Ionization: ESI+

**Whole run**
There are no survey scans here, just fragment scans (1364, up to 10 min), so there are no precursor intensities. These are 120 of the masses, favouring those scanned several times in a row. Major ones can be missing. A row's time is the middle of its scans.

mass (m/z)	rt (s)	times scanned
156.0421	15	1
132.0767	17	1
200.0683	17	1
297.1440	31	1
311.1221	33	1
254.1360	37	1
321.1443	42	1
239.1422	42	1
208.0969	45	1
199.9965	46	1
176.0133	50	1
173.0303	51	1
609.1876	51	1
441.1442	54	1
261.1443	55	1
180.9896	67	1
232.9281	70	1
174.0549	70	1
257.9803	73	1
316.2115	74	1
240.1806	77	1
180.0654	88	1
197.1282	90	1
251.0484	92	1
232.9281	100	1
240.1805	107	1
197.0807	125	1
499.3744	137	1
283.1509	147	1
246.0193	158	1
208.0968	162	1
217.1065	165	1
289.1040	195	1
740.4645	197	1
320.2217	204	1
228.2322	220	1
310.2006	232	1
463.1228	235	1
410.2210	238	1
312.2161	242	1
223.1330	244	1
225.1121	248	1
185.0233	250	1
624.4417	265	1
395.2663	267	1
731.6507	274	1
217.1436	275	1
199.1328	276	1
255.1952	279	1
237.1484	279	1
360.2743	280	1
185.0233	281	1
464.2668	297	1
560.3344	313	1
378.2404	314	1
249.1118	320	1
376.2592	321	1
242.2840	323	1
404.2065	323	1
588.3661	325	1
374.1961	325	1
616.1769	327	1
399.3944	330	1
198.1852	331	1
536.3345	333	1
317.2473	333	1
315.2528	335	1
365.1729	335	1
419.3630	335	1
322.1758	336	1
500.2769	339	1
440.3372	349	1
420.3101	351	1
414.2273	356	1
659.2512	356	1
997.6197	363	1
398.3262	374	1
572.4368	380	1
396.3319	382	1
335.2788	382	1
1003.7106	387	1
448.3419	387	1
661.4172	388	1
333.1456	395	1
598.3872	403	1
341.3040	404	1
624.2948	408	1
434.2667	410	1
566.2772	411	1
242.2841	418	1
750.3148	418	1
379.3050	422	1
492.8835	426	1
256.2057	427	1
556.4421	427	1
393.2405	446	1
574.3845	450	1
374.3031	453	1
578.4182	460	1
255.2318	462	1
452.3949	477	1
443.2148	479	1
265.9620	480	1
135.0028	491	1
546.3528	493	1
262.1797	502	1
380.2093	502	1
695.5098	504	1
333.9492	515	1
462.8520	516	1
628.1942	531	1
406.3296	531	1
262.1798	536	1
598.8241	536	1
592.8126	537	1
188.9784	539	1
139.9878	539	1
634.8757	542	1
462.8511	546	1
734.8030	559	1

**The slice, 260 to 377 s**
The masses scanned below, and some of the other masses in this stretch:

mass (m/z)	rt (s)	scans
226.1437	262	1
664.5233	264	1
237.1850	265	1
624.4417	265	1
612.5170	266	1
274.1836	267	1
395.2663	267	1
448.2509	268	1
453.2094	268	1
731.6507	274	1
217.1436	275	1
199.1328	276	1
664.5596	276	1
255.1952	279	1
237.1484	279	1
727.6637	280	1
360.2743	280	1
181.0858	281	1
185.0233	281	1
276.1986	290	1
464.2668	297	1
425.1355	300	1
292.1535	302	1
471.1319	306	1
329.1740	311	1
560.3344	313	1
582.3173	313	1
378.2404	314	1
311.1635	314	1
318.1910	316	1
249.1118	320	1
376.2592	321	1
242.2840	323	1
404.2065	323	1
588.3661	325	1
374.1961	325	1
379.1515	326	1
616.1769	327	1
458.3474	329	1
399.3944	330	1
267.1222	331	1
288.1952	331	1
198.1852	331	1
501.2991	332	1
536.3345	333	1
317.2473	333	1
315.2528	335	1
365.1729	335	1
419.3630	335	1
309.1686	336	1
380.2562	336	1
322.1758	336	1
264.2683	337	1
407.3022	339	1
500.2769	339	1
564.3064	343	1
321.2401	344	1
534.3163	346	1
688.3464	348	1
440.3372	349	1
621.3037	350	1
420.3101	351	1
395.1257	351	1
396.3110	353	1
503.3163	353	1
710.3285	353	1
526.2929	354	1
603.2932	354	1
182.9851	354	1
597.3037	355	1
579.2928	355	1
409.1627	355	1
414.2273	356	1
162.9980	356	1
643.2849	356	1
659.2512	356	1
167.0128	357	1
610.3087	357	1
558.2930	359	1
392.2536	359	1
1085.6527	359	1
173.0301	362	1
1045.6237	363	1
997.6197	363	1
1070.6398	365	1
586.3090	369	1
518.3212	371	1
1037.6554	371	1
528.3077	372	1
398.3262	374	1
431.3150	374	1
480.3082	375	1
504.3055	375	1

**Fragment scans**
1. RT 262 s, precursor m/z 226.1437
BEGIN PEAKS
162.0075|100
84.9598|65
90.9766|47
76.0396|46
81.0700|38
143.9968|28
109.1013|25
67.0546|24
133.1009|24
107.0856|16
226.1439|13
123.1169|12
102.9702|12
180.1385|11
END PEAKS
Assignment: The ion is C12H20NO3+. Some main peaks are unassigned, so the spectrum may be mixed.

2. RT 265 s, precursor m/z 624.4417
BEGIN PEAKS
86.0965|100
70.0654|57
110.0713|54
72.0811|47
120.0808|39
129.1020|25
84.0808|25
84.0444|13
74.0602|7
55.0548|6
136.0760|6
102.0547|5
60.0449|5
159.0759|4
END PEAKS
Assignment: Low-mass fragments fit 136.0760 C8H10NO+, 129.1020 C6H13N2O+, 120.0808 C8H10N+, 110.0713 C5H8N3+, 102.0547 C4H8NO2+, 86.0965 C5H12N+, 84.0808 C5H10N+, 84.0444 C4H6NO+, 74.0602 C3H8NO+, 72.0811 C4H10N+, 70.0654 C4H8N+, 55.0548 C4H7+. Often a marker: 120.0808 (phenylalanine immonium), 110.0713 (histidine immonium), 86.0965 (leucine or isoleucine immonium); isomers are possible. No formula scored well. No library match.

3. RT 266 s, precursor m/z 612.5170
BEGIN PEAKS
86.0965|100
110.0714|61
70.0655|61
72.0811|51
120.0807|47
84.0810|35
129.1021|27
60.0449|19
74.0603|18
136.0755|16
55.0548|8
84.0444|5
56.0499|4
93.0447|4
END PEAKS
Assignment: Low-mass fragments fit 136.0755 C8H10NO+, 129.1021 C6H13N2O+, 120.0807 C8H10N+, 110.0714 C5H8N3+, 86.0965 C5H12N+, 84.0810 C5H10N+, 84.0444 C4H6NO+, 74.0603 C3H8NO+, 72.0811 C4H10N+, 70.0655 C4H8N+, 60.0449 C2H6NO+, 55.0548 C4H7+. Often a marker: 136.0755 (tyrosine immonium), 120.0807 (phenylalanine immonium), 110.0714 (histidine immonium); isomers are possible. No formula scored well. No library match.

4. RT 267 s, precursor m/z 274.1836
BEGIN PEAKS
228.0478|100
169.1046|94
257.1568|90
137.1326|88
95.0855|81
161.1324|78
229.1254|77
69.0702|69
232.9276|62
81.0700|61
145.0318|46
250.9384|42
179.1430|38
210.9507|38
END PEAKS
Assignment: The ion is C14H28NO2S+. Estimated probability 0.93.
Assigned peaks: 69.0702 C5H9+; 81.0700 C6H9+ (loss of C8H19NO2S); 95.0855 C7H11+ (loss of C7H17NO2S); 137.1326 C10H17+ (loss of C4H11NO2S); 145.0318 C6H9O2S+ (loss of C8H19N); 161.1324 C12H17+; 169.1046 C10H17S+ (loss of C4H11NO2); 179.1430 C12H19O+; 229.1254 C12H21O2S+ (loss of C2H7N); 257.1568 C14H25O2S+ (loss of NH3)

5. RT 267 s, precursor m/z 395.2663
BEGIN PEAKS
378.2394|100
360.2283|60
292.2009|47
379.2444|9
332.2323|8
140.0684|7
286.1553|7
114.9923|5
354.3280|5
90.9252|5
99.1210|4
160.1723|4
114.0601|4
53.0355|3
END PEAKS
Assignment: Likely formula C20H31N3O4 ([M+NH4]+, ion C20H35N4O4+). Estimated probability 0.88. Class: Benzene and substituted derivatives.
Assigned peaks: 292.2009 C16H26N3O2+ (loss of C4H9NO2); 332.2323 C19H30N3O2+ (loss of CH5NO2); 360.2283 C20H30N3O3+ (loss of H2O + NH3); 378.2394 C20H32N3O4+ (loss of NH3)

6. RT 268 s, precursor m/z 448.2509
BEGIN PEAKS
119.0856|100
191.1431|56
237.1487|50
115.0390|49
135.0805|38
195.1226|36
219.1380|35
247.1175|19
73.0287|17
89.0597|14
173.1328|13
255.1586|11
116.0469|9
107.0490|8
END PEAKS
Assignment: Low-mass fragments fit 173.1328 C13H17+, 135.0805 C9H11O+, 119.0856 C9H11+, 115.0390 C5H7O3+, 107.0490 C7H7O+, 89.0597 C4H9O2+, 73.0287 C3H5O2+. Tentative formulas, best first: C19H39NNaO9+ 0.09. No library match.

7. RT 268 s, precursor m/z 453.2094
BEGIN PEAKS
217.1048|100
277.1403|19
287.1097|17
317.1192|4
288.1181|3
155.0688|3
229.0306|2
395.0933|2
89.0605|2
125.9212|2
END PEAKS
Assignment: Ion formula probably C21H34NaO9+. This ion alone may not settle the call. Estimated probability 0.56.
Assigned peaks: 217.1048 C8H18NaO5+; 277.1403 C14H22NaO4+ (loss of C7H12O5); 287.1097 C11H20NaO7+ (loss of C10H14O2)

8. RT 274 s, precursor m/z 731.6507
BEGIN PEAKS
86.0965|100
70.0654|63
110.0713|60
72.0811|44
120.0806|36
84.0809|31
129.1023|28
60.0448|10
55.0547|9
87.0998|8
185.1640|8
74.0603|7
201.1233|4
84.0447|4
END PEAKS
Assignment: Low-mass fragments fit 129.1023 C6H13N2O+, 120.0806 C8H10N+, 110.0713 C5H8N3+, 86.0965 C5H12N+, 84.0809 C5H10N+, 74.0603 C3H8NO+, 72.0811 C4H10N+, 70.0654 C4H8N+, 60.0448 C2H6NO+, 55.0547 C4H7+. Often a marker: 120.0806 (phenylalanine immonium), 110.0713 (histidine immonium), 86.0965 (leucine or isoleucine immonium); isomers are possible. No formula scored well. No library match.

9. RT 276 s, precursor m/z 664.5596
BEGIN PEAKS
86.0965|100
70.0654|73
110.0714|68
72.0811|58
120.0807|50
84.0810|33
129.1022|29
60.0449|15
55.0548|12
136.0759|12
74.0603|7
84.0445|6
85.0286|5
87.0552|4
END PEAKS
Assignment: Low-mass fragments fit 136.0759 C8H10NO+, 129.1022 C6H13N2O+, 120.0807 C8H10N+, 110.0714 C5H8N3+, 86.0965 C5H12N+, 85.0286 C4H5O2+, 84.0810 C5H10N+, 84.0445 C4H6NO+, 74.0603 C3H8NO+, 72.0811 C4H10N+, 70.0654 C4H8N+, 60.0449 C2H6NO+, 55.0548 C4H7+. Often a marker: 120.0807 (phenylalanine immonium), 110.0714 (histidine immonium), 86.0965 (leucine or isoleucine immonium); isomers are possible. No formula scored well. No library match.

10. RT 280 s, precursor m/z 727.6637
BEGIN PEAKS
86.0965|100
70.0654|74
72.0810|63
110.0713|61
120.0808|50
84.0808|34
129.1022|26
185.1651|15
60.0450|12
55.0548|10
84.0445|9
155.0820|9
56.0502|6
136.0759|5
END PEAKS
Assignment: Low-mass fragments fit 155.0820 C7H11N2O2+, 136.0759 C8H10NO+, 129.1022 C6H13N2O+, 120.0808 C8H10N+, 110.0713 C5H8N3+, 86.0965 C5H12N+, 84.0808 C5H10N+, 84.0445 C4H6NO+, 72.0810 C4H10N+, 70.0654 C4H8N+, 60.0450 C2H6NO+, 56.0502 C3H6N+, 55.0548 C4H7+. Often a marker: 120.0808 (phenylalanine immonium), 110.0713 (histidine immonium), 86.0965 (leucine or isoleucine immonium); isomers are possible. No formula scored well. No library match.

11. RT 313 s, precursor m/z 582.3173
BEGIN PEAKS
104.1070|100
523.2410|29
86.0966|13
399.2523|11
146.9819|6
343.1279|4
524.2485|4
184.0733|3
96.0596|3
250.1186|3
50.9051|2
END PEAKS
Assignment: A weak lead: PC 20:3, C28H50NO8P, [M+Na]+. Estimated probability 0.58.
Assigned peaks: 86.0966 C5H12N+; 104.1070 C5H14NO+; 146.9819 C2H5NaO4P+; 343.1279 C14H25NaO6P+

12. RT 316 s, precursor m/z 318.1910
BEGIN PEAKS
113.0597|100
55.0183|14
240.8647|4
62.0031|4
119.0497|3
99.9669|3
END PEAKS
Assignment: Ion formula probably C15H28NO6+. Estimated probability 0.84.
Assigned peaks: 55.0183 C3H3O+; 113.0597 C6H9O2+

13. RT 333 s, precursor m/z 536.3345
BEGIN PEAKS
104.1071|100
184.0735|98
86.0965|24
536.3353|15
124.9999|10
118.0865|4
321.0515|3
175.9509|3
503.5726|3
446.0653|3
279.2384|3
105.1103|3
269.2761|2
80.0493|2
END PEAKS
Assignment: A weak lead: LPC 18:2;O, C26H50NO8P, [M+H]+. Estimated probability 0.94.
Assigned peaks: 86.0965 C5H12N+; 104.1071 C5H14NO+; 124.9999 C2H6O4P+; 184.0735 C5H15NO4P+; 536.3353 C26H51NO8P+ precursor

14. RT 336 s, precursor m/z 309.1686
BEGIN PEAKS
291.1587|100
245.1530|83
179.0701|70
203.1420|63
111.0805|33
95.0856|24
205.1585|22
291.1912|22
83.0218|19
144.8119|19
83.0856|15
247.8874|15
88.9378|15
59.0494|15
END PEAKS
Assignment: Mass differences fit H2O to 291.1587, CH2O2 + H2O to 245.1530. Tentative formulas, best first: C17H25O5+ 0.84; C16H22N4NaO+ 0.08. Top candidate: [M+H]+ of C17H24O5. Under C17H25O5+: peaks explained: 291.1587 C17H23O4+, 245.1530 C16H21O2+, 205.1585 C14H21O+, 179.0701 C10H11O3+, 111.0805 C7H11O+, 95.0856 C7H11+, 83.0856 C6H11+, 59.0494 C3H7O+. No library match.

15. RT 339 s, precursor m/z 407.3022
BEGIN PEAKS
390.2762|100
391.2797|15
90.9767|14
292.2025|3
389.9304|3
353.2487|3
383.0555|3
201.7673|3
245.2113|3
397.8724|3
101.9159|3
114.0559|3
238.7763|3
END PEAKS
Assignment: Mass differences fit NH3 to 390.2762. Tentative formulas, best first: C22H39N4O3+ 0.80. Top candidate: [M+H]+ of C22H38N4O3. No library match.

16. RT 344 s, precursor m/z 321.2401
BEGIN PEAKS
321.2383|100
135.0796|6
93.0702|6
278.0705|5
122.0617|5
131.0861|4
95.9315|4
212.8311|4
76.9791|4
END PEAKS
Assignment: The ion is C18H34NaO3+. This ion alone may not settle the call.

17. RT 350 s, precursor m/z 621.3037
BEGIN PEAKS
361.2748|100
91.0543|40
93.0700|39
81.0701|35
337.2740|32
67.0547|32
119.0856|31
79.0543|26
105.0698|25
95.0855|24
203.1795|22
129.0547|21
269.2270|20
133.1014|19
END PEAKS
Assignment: A weak lead: LPI 20:4, C29H49O12P, [M+H]+. Estimated probability 0.54.
Assigned peaks: 67.0547 C5H7+; 79.0543 C6H7+; 81.0701 C6H9+; 91.0543 C7H7+; 93.0700 C7H9+; 95.0855 C7H11+; 105.0698 C8H9+; 119.0856 C9H11+; 129.0547 C6H9O3+; 133.1014 C10H13+; 203.1795 C15H23+; 269.2270 C20H29+; 337.2740 C21H37O3+; 361.2748 C23H37O3+

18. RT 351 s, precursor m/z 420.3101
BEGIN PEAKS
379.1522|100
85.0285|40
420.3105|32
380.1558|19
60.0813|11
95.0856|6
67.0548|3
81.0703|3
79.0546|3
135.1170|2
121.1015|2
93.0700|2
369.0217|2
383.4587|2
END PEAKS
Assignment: The ion is C25H42NO4+. Some main peaks are unassigned, so the spectrum may be mixed.

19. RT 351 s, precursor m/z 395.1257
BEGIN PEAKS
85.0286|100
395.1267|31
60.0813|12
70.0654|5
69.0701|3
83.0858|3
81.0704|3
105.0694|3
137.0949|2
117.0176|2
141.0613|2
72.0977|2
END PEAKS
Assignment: Low-mass fragments fit 85.0286 C4H5O2+, 70.0654 C4H8N+, 60.0813 C3H10N+. Often a marker: 85.0286 (the acylcarnitine marker); isomers are possible. No formula scored well. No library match.

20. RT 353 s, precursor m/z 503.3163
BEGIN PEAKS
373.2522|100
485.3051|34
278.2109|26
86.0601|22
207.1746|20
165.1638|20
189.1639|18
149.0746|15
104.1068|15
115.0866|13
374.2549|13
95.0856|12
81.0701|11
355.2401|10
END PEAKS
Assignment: Ion formula probably C25H47N2O6S+. Estimated probability 0.69.
Assigned peaks: 81.0701 C6H9+; 86.0601 C4H8NO+; 95.0856 C7H11+; 104.1068 C5H14NO+; 115.0866 C5H11N2O+; 149.0746 C5H13N2OS+; 165.1638 C12H21+; 189.1639 C14H21+; 207.1746 C14H23O+; 278.2109 C17H28NO2+; 355.2401 C19H35N2O2S+ (loss of C6H12O4); 373.2522 C19H37N2O3S+ (loss of C6H10O3); 485.3051 C25H45N2O5S+ (loss of H2O)

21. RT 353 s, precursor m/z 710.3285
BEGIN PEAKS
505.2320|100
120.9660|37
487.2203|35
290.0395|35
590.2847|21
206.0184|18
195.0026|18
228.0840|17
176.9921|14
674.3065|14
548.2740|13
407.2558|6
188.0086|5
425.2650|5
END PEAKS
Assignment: Likely formula C33H54NO12P ([M+Na]+, ion C33H54NNaO12P+). Estimated probability 0.88. Class: Glycerophospholipids.
Assigned peaks: 176.9921 C3H7NaO5P+; 188.0086 C4H8NNaO4P+; 195.0026 C3H9NaO6P+; 206.0184 C4H10NNaO5P+; 228.0840 C8H15NNaO5+; 290.0395 C8H14NNaO7P+; 487.2203 C25H37NaO6P+; 505.2320 C25H39NaO7P+; 548.2740 C27H44NNaO7P+ (loss of C6H10O5); 590.2847 C29H46NNaO8P+ (loss of C4H8O4)
Possible structures for C33H54NO12P [M+Na]+ (probability): 0.07 CCC=CCC=CCC=CCC=CCC=CCC=CCCC(=O)OCC(O)COP(=O)(O)OCCNCC1(O)OCC(O)C(O)C1O; 0.06 CCC=CCC=CCC=CCC=CCC=CCC=CCCC(=O)OC(CO)COP(=O)(O)OCCNCC1(O)OCC(O)C(O)C1O; 0.87 something else

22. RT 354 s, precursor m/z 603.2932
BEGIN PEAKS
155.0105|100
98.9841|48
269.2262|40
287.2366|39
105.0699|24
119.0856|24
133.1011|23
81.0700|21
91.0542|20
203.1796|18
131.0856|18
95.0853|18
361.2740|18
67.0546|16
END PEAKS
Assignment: Appears at about the same time as scan 17, and together they fit one molecule, C29H49O12P, as [M+H]+ there and [M+H-H2O]+ here. The ion is then C29H48O11P+.
Assigned peaks: 67.0546 C5H7+; 81.0700 C6H9+; 91.0542 C7H7+; 95.0853 C7H11+; 98.9841 H4O4P+; 105.0699 C8H9+; 119.0856 C9H11+; 131.0856 C10H11+; 133.1011 C10H13+; 155.0105 C3H8O5P+; 203.1796 C15H23+; 269.2262 C20H29+; 287.2366 C20H31O+; 361.2740 C23H37O3+

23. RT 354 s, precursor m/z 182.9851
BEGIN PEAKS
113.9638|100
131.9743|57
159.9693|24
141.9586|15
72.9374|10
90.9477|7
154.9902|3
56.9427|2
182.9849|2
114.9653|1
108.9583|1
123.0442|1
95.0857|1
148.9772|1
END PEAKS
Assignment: Reads as inorganic or metal-containing ion. Estimated probability 0.80.

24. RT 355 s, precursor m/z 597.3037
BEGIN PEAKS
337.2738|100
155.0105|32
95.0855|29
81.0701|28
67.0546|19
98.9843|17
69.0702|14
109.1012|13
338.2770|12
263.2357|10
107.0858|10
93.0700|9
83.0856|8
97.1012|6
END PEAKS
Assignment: A weak lead: LPI 18:2, C27H49O12P, [M+H]+. Estimated probability 0.64.
Assigned peaks: 67.0546 C5H7+; 69.0702 C5H9+; 81.0701 C6H9+; 83.0856 C6H11+; 93.0700 C7H9+; 95.0855 C7H11+; 97.1012 C7H13+; 98.9843 H4O4P+; 107.0858 C8H11+; 109.1012 C8H13+; 155.0105 C3H8O5P+; 337.2738 C21H37O3+

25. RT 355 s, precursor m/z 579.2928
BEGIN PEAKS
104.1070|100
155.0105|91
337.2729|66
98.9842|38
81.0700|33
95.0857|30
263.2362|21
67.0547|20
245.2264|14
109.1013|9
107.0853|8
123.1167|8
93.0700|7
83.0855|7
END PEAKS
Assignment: Appears at about the same time as scan 24, and the two masses fit one molecule, C27H49O12P, as [M+H]+ there and [M+H-H2O]+ here. So this ion is probably C27H48O11P+.
Assigned peaks: 67.0547 C5H7+; 81.0700 C6H9+; 83.0855 C6H11+; 93.0700 C7H9+; 95.0857 C7H11+; 98.9842 H4O4P+; 107.0853 C8H11+; 109.1013 C8H13+; 123.1167 C9H15+; 155.0105 C3H8O5P+; 245.2264 C18H29+; 263.2362 C18H31O+; 337.2729 C21H37O3+

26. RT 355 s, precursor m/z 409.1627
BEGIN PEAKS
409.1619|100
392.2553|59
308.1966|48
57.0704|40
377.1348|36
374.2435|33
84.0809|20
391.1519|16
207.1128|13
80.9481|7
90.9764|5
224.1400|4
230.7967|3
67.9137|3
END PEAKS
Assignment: Mass differences fit H2O to 391.1519. Low-mass fragments fit 84.0809 C5H10N+, 57.0704 C4H9+. Often a marker: 84.0809 (lysine or pipecolate immonium); isomers are possible. No formula scored well. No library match.

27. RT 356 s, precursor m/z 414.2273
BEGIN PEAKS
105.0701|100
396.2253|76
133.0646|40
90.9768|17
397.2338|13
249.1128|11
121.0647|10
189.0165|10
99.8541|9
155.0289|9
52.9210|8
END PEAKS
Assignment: Low-mass fragments fit 121.0647 C8H9O+, 105.0701 C8H9+. No formula scored well. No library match.

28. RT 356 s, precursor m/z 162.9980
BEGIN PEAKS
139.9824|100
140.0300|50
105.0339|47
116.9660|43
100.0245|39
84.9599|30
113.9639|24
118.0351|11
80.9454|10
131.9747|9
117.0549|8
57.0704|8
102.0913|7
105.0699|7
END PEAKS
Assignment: Reads as inorganic or metal-containing ion. This scan alone may not settle the call. Estimated probability 0.78.

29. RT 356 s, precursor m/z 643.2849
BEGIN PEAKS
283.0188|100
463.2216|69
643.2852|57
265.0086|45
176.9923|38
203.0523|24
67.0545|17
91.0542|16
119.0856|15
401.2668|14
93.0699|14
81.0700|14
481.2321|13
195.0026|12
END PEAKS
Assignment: Mass differences fit C6H10O5 to 481.2321, C6H12O6 to 463.2216. Low-mass fragments fit 119.0856 C9H11+, 93.0699 C7H9+, 91.0542 C7H7+, 81.0700 C6H9+, 67.0545 C5H7+. Often a marker: 91.0542 (benzyl or tropylium); isomers are possible. No formula scored well. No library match.

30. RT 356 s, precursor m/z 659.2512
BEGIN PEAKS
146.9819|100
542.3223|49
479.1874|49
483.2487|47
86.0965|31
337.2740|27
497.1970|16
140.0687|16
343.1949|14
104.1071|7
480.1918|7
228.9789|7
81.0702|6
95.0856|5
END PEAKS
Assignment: Mass differences fit C6H10O5 to 497.1970, C6H12O6 to 479.1874. Low-mass fragments fit 104.1071 C5H14NO+, 95.0856 C7H11+, 86.0965 C5H12N+, 81.0702 C6H9+. Often a marker: 86.0965 (leucine or isoleucine immonium); isomers are possible. No formula scored well. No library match.

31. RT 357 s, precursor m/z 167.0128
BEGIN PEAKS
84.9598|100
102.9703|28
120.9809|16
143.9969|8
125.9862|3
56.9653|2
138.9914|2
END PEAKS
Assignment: Reads as inorganic or metal-containing ion. Estimated probability 0.80.

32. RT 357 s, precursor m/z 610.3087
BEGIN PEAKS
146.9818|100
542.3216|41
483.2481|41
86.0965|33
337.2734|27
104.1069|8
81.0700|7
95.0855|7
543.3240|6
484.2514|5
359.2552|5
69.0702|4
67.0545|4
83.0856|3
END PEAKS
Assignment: Low-mass fragments fit 104.1069 C5H14NO+, 95.0855 C7H11+, 86.0965 C5H12N+, 81.0700 C6H9+. Often a marker: 86.0965 (leucine or isoleucine immonium); isomers are possible. No formula scored well. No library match.

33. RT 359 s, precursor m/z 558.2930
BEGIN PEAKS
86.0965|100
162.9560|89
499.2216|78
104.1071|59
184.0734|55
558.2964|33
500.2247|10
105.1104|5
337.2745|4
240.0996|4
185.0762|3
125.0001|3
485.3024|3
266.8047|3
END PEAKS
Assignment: Likely the lipid LPC 18:2 (C26H50NO7P, [M+K]+). Estimated probability 0.81.
Assigned peaks: 86.0965 C5H12N+; 104.1071 C5H14NO+; 162.9560 C2H5KO4P+; 337.2745 C21H37O3+; 499.2216 C23H41KO7P+ (loss of C3H9N); 558.2964 C26H50KNO7P+ precursor

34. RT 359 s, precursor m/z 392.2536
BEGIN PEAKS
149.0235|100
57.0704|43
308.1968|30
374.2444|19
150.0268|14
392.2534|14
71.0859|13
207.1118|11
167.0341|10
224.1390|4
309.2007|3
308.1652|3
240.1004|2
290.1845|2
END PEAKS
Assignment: Likely formula C21H33N3O4 ([M+H]+, ion C21H34N3O4+). Estimated probability 0.86.
Assigned peaks: 57.0704 C4H9+; 71.0859 C5H11+; 149.0235 C8H5O3+; 167.0341 C8H7O4+; 308.1968 C16H26N3O3+ (loss of C5H8O); 374.2444 C21H32N3O3+ (loss of H2O); 392.2534 C21H34N3O4+ precursor
Possible structures for C21H33N3O4 [M+H]+ (probability): 0.19 CC(C)(C)C(=O)Nc1cc(NC(=O)C(C)(C)C)c(O)c(NC(=O)C(C)(C)C)c1 (in silico); 0.81 something else

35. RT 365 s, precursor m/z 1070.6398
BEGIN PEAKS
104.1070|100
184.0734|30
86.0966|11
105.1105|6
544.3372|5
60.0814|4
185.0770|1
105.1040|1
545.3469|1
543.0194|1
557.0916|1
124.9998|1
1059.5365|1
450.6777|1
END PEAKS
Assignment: Low-mass fragments fit 104.1070 C5H14NO+, 86.0966 C5H12N+. Often a marker: 104.1070 (choline); isomers are possible. No formula scored well. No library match.

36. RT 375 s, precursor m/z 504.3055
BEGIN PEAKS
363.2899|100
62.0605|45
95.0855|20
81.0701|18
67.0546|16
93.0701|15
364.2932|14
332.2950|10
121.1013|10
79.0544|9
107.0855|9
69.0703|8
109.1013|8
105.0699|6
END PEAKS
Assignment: A weak lead: LPE 20:3, C25H46NO7P, [M+H]+. Estimated probability 0.56.
Assigned peaks: 62.0605 C2H8NO+; 67.0546 C5H7+; 69.0703 C5H9+; 79.0544 C6H7+; 81.0701 C6H9+; 93.0701 C7H9+; 95.0855 C7H11+; 105.0699 C8H9+; 107.0855 C8H11+; 109.1013 C8H13+; 121.1013 C9H13+; 332.2950 C22H38NO+ (loss of C3H9O6P); 363.2899 C23H39O3+ (loss of C2H8NO4P)

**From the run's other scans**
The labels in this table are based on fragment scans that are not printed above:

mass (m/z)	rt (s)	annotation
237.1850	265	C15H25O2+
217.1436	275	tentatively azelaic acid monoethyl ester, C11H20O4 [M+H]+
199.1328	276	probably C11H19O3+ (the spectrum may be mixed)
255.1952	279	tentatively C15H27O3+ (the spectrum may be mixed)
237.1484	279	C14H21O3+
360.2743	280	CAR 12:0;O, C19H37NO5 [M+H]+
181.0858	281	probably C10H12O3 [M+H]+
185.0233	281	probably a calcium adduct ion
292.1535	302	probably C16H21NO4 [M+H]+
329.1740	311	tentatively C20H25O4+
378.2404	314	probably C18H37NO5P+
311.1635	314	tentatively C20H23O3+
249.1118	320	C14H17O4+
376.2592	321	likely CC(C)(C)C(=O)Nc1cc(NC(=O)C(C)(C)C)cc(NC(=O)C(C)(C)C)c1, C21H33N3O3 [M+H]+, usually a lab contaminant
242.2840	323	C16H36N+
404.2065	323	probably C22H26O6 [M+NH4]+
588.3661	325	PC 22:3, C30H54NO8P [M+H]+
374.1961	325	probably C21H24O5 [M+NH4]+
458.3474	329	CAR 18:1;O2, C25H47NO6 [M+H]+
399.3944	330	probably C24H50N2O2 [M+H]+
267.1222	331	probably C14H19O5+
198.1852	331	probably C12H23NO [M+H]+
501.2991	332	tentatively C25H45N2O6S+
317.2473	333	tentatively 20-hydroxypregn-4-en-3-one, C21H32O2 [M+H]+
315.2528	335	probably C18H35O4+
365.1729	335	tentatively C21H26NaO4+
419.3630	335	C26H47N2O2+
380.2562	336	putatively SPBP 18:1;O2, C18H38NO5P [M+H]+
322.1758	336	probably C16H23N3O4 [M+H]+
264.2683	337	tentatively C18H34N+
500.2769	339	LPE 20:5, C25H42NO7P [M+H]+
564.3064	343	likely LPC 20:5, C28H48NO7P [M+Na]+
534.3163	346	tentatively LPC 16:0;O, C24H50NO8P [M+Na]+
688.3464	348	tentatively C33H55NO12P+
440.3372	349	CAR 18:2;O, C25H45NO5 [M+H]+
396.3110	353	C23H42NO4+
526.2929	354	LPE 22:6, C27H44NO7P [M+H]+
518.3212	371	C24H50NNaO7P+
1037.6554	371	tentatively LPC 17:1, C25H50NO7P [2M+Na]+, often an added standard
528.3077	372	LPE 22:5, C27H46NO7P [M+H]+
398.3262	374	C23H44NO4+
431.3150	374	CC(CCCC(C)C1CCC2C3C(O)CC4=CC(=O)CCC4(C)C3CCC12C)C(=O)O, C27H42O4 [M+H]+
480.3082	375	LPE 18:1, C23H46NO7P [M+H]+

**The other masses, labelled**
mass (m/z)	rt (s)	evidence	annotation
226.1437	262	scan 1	probably C12H20NO3+ (the spectrum may be mixed)
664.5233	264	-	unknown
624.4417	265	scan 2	unknown
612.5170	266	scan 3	unknown
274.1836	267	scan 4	C14H28NO2S+
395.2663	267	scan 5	probably C20H31N3O4 [M+NH4]+
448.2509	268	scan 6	unknown
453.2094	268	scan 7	tentatively C21H34NaO9+
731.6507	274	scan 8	unknown
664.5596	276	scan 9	unknown
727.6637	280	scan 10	unknown
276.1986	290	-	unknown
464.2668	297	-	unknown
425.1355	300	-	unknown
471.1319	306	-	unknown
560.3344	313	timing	probably [M+H]+ of the molecule that gives 582.3173 (tentatively PC 20:3)
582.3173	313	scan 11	tentatively PC 20:3, C28H50NO8P [M+Na]+
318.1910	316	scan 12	tentatively C15H28NO6+
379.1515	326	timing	probably [M+Na]+ of the molecule that gives 374.1961 (C21H24O5)
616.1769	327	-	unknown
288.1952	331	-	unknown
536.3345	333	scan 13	tentatively LPC 18:2;O, C26H50NO8P [M+H]+
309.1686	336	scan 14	unknown
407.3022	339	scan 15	unknown
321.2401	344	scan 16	probably C18H34NaO3+
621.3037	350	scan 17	tentatively LPI 20:4, C29H49O12P [M+H]+
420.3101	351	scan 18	probably C25H42NO4+ (the spectrum may be mixed)
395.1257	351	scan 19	unknown
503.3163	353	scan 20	tentatively C25H47N2O6S+
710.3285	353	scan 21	probably C33H54NO12P [M+Na]+
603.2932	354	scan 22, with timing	probably [M+H-H2O]+ of the molecule that gives 621.3037 (tentatively LPI 20:4)
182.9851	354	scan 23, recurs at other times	probably an inorganic or metal-containing ion (perhaps background, or a peak's tail)
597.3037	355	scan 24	tentatively LPI 18:2, C27H49O12P [M+H]+
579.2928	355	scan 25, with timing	probably [M+H-H2O]+ of the molecule that gives 597.3037 (tentatively LPI 18:2)
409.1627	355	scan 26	unknown
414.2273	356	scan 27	unknown
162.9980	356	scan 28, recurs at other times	probably an inorganic or metal-containing ion (perhaps background, or a peak's tail)
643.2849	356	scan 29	unknown
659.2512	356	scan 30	unknown
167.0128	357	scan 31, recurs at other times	probably an inorganic or metal-containing ion (perhaps background, or a peak's tail)
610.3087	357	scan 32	unknown
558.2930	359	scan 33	likely LPC 18:2, C26H50NO7P [M+K]+
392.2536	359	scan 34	probably C21H33N3O4 [M+H]+
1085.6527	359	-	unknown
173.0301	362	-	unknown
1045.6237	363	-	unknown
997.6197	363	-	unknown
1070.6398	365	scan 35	unknown
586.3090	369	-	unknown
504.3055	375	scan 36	tentatively LPE 20:3, C25H46NO7P [M+H]+

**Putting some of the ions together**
- At 313 s, 2 masses probably come from one molecule, tentatively PC 20:3 (C28H50NO8P): 582.3173 [M+Na]+ and 560.3344 [M+H]+.
- At 325 s, 2 masses probably come from one molecule, C21H24O5: 374.1961 [M+NH4]+ and 379.1515 [M+Na]+.
- At 350 s, 2 masses probably come from one molecule, tentatively LPI 20:4 (C29H49O12P): 621.3037 [M+H]+ and 603.2932 [M+H-H2O]+.
- At 355 s, 2 masses probably come from one molecule, tentatively LPI 18:2 (C27H49O12P): 597.3037 [M+H]+ and 579.2928 [M+H-H2O]+.